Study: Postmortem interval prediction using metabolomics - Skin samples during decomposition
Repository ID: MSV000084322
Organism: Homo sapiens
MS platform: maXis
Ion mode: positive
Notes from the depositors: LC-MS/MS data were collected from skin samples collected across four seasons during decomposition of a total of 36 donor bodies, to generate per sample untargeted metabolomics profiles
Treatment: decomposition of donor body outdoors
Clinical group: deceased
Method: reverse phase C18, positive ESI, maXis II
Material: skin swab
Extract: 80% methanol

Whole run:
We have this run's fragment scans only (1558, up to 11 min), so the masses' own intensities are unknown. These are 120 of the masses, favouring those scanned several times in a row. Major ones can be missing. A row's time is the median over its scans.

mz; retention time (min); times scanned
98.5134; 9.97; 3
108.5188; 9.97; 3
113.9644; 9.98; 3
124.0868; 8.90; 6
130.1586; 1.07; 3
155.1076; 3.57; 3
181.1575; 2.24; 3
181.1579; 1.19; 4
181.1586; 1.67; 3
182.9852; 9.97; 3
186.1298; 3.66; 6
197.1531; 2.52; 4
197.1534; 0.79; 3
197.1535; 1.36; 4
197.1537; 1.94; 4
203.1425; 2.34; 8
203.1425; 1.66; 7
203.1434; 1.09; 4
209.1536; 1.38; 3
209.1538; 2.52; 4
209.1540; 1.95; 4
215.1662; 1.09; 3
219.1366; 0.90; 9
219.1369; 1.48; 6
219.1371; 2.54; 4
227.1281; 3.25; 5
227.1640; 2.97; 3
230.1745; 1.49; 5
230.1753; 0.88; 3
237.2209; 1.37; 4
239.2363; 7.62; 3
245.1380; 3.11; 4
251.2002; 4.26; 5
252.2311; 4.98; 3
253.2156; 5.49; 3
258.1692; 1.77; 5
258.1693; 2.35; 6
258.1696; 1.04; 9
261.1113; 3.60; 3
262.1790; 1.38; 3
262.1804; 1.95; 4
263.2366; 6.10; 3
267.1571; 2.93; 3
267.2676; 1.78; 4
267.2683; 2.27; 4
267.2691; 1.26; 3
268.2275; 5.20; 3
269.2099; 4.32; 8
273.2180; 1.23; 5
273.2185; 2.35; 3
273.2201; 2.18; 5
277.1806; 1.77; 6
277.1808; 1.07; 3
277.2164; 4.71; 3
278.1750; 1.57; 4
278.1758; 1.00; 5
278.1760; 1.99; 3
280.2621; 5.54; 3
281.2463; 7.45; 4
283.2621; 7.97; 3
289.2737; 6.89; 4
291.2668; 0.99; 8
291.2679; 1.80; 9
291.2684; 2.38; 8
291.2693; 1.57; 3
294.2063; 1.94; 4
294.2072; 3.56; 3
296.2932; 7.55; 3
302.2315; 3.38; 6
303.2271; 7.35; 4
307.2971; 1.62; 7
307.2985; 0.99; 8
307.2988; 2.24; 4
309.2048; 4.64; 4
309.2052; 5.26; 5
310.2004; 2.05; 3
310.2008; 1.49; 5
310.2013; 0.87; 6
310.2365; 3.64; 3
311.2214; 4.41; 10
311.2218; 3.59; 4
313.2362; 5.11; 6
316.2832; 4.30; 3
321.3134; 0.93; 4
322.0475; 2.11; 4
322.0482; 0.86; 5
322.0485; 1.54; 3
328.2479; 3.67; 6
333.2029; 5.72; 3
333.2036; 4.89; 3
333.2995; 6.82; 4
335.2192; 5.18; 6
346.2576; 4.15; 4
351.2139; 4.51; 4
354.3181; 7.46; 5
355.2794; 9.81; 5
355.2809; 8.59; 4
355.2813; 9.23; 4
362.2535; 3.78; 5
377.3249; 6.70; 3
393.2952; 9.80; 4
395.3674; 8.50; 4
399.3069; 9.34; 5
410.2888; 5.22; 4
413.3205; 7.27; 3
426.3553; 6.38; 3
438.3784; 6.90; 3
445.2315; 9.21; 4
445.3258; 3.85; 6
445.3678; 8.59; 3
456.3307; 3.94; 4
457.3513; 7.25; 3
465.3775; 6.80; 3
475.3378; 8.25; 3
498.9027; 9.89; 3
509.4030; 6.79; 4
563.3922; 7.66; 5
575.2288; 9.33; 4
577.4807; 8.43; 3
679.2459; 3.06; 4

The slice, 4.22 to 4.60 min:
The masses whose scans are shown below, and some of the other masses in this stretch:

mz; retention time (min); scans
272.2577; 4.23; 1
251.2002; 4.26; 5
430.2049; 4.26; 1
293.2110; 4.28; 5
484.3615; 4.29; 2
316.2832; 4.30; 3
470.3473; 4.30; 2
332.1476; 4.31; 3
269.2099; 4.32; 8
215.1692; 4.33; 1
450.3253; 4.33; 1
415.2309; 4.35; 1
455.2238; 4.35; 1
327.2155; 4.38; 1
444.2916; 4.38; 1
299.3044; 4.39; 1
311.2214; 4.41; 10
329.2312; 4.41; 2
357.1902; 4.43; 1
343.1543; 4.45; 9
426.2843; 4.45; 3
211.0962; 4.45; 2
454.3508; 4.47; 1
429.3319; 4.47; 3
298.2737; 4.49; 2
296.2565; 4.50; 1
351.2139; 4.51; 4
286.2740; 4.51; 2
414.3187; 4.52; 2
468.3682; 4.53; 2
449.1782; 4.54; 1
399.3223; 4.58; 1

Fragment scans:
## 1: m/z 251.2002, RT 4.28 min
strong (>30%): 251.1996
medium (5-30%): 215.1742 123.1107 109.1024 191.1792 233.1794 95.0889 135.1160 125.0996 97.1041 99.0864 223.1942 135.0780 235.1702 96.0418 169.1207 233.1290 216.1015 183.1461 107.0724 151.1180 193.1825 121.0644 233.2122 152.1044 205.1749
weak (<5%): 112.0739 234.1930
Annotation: Ion formula probably C16H27O2+. This scan alone may not settle the call.

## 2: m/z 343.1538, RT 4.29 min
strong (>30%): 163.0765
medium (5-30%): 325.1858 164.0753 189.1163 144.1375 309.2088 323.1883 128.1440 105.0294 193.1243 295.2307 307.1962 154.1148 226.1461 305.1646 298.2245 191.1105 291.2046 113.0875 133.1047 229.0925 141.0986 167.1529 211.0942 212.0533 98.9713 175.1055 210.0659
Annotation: [M+H]+ of C20H22O5; probably Di(propylene glycol) dibenzoate, CC(COCC(C)OC(=O)c1ccccc1)OC(=O)c1ccccc1 or a near isomer. (p = 0.74).
Peak formulas, by exact mass: 163.0765 C10H11O2+ | 193.1243 C12H17O2+
Structure candidates for C20H22O5 [M+H]+, most likely first: Di(propylene glycol) dibenzoate, CC(COCC(C)OC(=O)c1ccccc1)OC(=O)c1ccccc1 0.43 | 2-(2-benzoyloxypropoxy)propyl benzoate, CC(COC(=O)c1ccccc1)OCC(C)OC(=O)c1ccccc1 0.03 | not listed 0.54

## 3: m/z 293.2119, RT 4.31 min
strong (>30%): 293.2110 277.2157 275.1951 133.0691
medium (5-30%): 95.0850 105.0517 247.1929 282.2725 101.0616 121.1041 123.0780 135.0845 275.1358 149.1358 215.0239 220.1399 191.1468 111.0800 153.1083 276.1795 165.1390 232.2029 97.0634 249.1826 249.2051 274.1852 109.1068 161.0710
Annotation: Ion formula C18H29O3+; adduct and structure open. This scan alone may not settle the call. Some main peaks are unassigned, so the spectrum may be mixed.

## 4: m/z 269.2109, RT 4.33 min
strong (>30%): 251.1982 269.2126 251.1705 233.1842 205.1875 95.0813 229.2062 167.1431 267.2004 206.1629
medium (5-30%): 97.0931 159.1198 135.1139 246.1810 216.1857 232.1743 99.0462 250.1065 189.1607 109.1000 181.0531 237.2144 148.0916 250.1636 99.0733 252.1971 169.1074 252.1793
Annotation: Ion formula probably C16H29O3+. Some main peaks are unassigned, so the spectrum may be mixed.

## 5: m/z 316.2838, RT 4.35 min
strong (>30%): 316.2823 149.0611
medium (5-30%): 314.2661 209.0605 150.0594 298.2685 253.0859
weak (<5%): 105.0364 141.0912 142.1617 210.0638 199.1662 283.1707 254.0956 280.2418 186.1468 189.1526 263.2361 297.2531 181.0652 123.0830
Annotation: Ion formula probably C18H38NO3+.

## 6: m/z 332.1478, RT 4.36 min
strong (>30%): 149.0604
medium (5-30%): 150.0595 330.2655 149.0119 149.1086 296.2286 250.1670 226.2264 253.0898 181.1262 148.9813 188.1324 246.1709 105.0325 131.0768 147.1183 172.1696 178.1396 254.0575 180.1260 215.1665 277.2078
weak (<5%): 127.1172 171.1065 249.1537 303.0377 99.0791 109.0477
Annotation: Ion formula probably C18H22NO5+. (p = 0.57).
Peak formulas, by exact mass: 99.0791 C6H11O+ | 105.0325 C7H5O+ | 147.1183 C11H15+ | 149.0604 C9H9O2+

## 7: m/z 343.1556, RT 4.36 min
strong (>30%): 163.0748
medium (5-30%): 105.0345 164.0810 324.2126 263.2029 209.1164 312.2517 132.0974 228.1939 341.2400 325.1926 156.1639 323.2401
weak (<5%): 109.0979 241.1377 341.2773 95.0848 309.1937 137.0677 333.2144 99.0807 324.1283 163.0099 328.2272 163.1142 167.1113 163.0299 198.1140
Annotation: [M+H]+ of C20H22O5; probably Di(propylene glycol) dibenzoate, CC(COCC(C)OC(=O)c1ccccc1)OC(=O)c1ccccc1 or a near isomer. (p = 0.74).
Peak formulas, by exact mass: 95.0848 C7H11+ | 105.0345 C7H5O+ | 163.0748 C10H11O2+ | 209.1164 C12H17O3+
Structure candidates for C20H22O5 [M+H]+, most likely first: Di(propylene glycol) dibenzoate, CC(COCC(C)OC(=O)c1ccccc1)OC(=O)c1ccccc1 0.43 | not listed 0.57

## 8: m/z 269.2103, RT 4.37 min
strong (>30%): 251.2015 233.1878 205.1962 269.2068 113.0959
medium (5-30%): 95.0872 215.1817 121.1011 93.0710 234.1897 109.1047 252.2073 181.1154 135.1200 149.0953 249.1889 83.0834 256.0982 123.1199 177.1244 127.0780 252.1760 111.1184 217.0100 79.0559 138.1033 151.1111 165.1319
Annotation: Ion formula C16H29O3+; adduct and structure open. (p = 0.97).
Peak formulas, by exact mass: 79.0559 C6H7+ | 93.0710 C7H9+ | 95.0872 C7H11+ | 111.1184 C8H15+ | 113.0959 C7H13O+ | 121.1011 C9H13+ | 151.1111 C10H15O+ | 205.1962 C15H25+ | 215.1817 C16H23+ | 233.1878 C16H25O+ | 251.2015 C16H27O2+

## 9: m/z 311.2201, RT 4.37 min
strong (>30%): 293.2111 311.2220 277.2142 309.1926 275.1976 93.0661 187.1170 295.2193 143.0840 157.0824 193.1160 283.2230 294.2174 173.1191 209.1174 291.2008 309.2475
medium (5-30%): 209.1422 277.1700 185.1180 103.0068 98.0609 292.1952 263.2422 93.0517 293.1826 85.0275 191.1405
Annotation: Ion formula C18H31O4+; adduct and structure open. This scan alone may not settle the call.

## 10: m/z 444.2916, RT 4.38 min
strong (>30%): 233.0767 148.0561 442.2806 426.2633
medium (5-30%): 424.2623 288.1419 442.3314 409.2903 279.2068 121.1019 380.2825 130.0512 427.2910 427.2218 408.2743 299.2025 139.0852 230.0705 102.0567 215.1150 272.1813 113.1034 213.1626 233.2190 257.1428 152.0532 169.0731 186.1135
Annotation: Losses from the precursor: 2 H2O to 408.2743. Small ions: 121.1019 C9H13+, 102.0567 C4H8NO2+. No formula scored well. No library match.

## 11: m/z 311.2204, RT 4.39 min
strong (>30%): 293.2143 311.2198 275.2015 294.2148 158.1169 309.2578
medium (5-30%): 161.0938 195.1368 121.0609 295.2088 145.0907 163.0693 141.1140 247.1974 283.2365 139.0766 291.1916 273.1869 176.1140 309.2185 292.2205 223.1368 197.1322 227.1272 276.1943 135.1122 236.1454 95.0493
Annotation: Ion formula probably C18H31O4+. Some main peaks are unassigned, so the spectrum may be mixed.

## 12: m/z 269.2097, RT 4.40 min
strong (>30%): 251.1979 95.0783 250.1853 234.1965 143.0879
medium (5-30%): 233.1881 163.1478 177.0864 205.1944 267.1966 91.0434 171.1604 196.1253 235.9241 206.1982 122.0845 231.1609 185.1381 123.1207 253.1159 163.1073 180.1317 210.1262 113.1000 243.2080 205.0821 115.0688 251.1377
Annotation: Ion formula C16H29O3+; adduct and structure open. This scan alone may not settle the call. Some main peaks are unassigned, so the spectrum may be mixed.

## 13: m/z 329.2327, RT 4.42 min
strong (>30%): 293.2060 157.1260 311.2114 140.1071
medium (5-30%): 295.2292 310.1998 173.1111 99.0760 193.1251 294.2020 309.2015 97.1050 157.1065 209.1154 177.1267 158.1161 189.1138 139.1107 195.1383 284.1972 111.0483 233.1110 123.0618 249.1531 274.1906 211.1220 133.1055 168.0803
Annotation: Ion formula probably C18H33O5+. This scan alone may not settle the call. Some main peaks are unassigned, so the spectrum may be mixed.

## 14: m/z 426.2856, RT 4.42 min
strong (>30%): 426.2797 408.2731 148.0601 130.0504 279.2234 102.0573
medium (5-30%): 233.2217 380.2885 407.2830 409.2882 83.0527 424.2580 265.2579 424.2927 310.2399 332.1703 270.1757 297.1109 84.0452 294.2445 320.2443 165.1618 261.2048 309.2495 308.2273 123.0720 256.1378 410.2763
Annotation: Losses from the precursor: C5H8O4 to 294.2445. Small ions: 84.0452 C4H6NO+. No formula scored well. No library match.

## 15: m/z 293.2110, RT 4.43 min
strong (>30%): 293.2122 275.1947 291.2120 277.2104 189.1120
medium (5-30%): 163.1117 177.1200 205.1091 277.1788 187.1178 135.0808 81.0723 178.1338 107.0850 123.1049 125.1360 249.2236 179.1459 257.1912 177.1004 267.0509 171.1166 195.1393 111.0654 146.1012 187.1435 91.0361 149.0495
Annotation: Ion formula C18H29O3+; adduct and structure open. This scan alone may not settle the call. Some main peaks are unassigned, so the spectrum may be mixed.

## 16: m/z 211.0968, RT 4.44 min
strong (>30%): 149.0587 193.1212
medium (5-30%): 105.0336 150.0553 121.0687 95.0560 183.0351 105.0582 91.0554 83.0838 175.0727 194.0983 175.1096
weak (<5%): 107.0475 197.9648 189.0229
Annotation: [M+H]+ of C11H14O4; best candidate, uncertain: 2-(2-Hydroxyethoxy)ethyl benzoate, O=C(OCCOCCO)c1ccccc1. (p = 0.51). Class: Benzene and substituted derivatives. This scan alone may not settle the call.
Peak formulas, by exact mass: 83.0838 C6H11+ | 91.0554 C7H7+ | 105.0336 C7H5O+ | 107.0475 C7H7O+ | 149.0587 C9H9O2+
Structure candidates for C11H14O4 [M+H]+, most likely first: 2-(2-Hydroxyethoxy)ethyl benzoate, O=C(OCCOCCO)c1ccccc1 0.51 | not listed 0.49

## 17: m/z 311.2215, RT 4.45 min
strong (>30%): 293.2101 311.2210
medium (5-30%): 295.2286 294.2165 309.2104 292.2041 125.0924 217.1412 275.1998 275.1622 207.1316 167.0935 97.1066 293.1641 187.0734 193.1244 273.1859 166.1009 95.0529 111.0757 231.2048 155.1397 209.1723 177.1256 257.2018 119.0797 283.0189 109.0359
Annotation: Ion formula probably C18H31O4+.

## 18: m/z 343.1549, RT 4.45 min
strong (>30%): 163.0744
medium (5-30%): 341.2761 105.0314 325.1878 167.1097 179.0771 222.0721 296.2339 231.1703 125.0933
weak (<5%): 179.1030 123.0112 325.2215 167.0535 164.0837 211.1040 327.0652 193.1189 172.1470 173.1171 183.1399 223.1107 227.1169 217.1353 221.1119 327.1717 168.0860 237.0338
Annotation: [M+H]+ of C20H22O5; probably Di(propylene glycol) dibenzoate, CC(COCC(C)OC(=O)c1ccccc1)OC(=O)c1ccccc1 or a near isomer. (p = 0.74).
Peak formulas, by exact mass: 163.0744 C10H11O2+ | 173.1171 C9H17O3+ | 223.1107 C16H15O+
Structure candidates for C20H22O5 [M+H]+, most likely first: Di(propylene glycol) dibenzoate, CC(COCC(C)OC(=O)c1ccccc1)OC(=O)c1ccccc1 0.43 | 2-(2-benzoyloxypropoxy)propyl benzoate, CC(COC(=O)c1ccccc1)OCC(C)OC(=O)c1ccccc1 0.08 | 3-(3-benzoyloxypropoxy)propyl benzoate, O=C(OCCCOCCCOC(=O)c1ccccc1)c1ccccc1 0.05 | not listed 0.44

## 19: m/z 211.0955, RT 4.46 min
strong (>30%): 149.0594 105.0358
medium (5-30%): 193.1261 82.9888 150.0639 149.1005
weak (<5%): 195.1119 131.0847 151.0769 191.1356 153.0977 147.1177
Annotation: [M+H]+ of C11H14O4; best candidate, uncertain: 2-(2-Hydroxyethoxy)ethyl benzoate, O=C(OCCOCCO)c1ccccc1. (p = 0.51). Class: Benzene and substituted derivatives. This scan alone may not settle the call.
Peak formulas, by exact mass: 131.0847 C10H11+ | 149.0594 C9H9O2+
Structure candidates for C11H14O4 [M+H]+, most likely first: 2-(2-Hydroxyethoxy)ethyl benzoate, O=C(OCCOCCO)c1ccccc1 0.51 | not listed 0.49

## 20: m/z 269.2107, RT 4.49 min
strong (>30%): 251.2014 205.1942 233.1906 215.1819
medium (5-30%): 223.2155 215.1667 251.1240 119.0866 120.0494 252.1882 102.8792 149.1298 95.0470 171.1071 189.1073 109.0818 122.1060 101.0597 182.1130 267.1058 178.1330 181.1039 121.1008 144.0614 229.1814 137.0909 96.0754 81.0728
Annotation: Ion formula probably C16H29O3+. Some main peaks are unassigned, so the spectrum may be mixed.

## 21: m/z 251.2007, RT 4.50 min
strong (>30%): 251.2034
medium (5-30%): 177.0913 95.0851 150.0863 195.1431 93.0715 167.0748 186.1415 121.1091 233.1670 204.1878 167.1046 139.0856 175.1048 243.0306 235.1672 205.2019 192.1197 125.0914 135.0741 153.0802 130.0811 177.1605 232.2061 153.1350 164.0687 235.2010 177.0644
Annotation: Ion formula C16H27O2+; adduct and structure open. This scan alone may not settle the call.

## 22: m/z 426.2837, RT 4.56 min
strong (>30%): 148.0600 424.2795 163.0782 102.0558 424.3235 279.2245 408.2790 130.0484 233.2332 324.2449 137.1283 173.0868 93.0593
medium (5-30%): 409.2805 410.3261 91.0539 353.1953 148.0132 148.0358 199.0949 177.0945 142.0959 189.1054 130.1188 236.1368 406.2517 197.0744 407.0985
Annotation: Small ions: 102.0558 C4H8NO2+. No formula scored well. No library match.

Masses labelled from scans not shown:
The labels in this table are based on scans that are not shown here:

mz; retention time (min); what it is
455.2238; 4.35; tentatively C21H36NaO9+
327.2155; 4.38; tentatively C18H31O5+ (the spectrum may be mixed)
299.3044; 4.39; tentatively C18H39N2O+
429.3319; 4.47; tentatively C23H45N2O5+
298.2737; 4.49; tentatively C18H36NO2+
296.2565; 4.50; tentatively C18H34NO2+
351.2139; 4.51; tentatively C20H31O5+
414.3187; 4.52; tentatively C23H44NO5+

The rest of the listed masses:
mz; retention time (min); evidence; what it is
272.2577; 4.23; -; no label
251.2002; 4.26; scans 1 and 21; tentatively C16H27O2+
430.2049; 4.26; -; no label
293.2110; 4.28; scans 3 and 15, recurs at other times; probably C18H29O3+ (the spectrum may be mixed) (perhaps background, or a peak's tail)
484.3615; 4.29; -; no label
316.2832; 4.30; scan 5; tentatively C18H38NO3+
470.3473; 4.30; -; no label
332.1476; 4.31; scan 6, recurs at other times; tentatively C18H22NO5+ (perhaps background, or a peak's tail)
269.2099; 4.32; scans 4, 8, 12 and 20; tentatively C16H29O3+ (the spectrum may be mixed)
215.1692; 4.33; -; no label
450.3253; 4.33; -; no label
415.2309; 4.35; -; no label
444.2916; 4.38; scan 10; no label
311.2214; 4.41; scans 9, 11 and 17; probably C18H31O4+
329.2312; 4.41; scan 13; tentatively C18H33O5+ (the spectrum may be mixed)
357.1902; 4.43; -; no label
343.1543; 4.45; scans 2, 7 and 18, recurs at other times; likely Di(propylene glycol) dibenzoate or an isomer, C20H22O5 [M+H]+, usually a lab contaminant (perhaps background, or a peak's tail)
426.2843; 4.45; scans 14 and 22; no label
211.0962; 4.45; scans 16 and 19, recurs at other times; tentatively 2-(2-Hydroxyethoxy)ethyl benzoate, C11H14O4 [M+H]+, usually a lab contaminant (perhaps background, or a peak's tail)
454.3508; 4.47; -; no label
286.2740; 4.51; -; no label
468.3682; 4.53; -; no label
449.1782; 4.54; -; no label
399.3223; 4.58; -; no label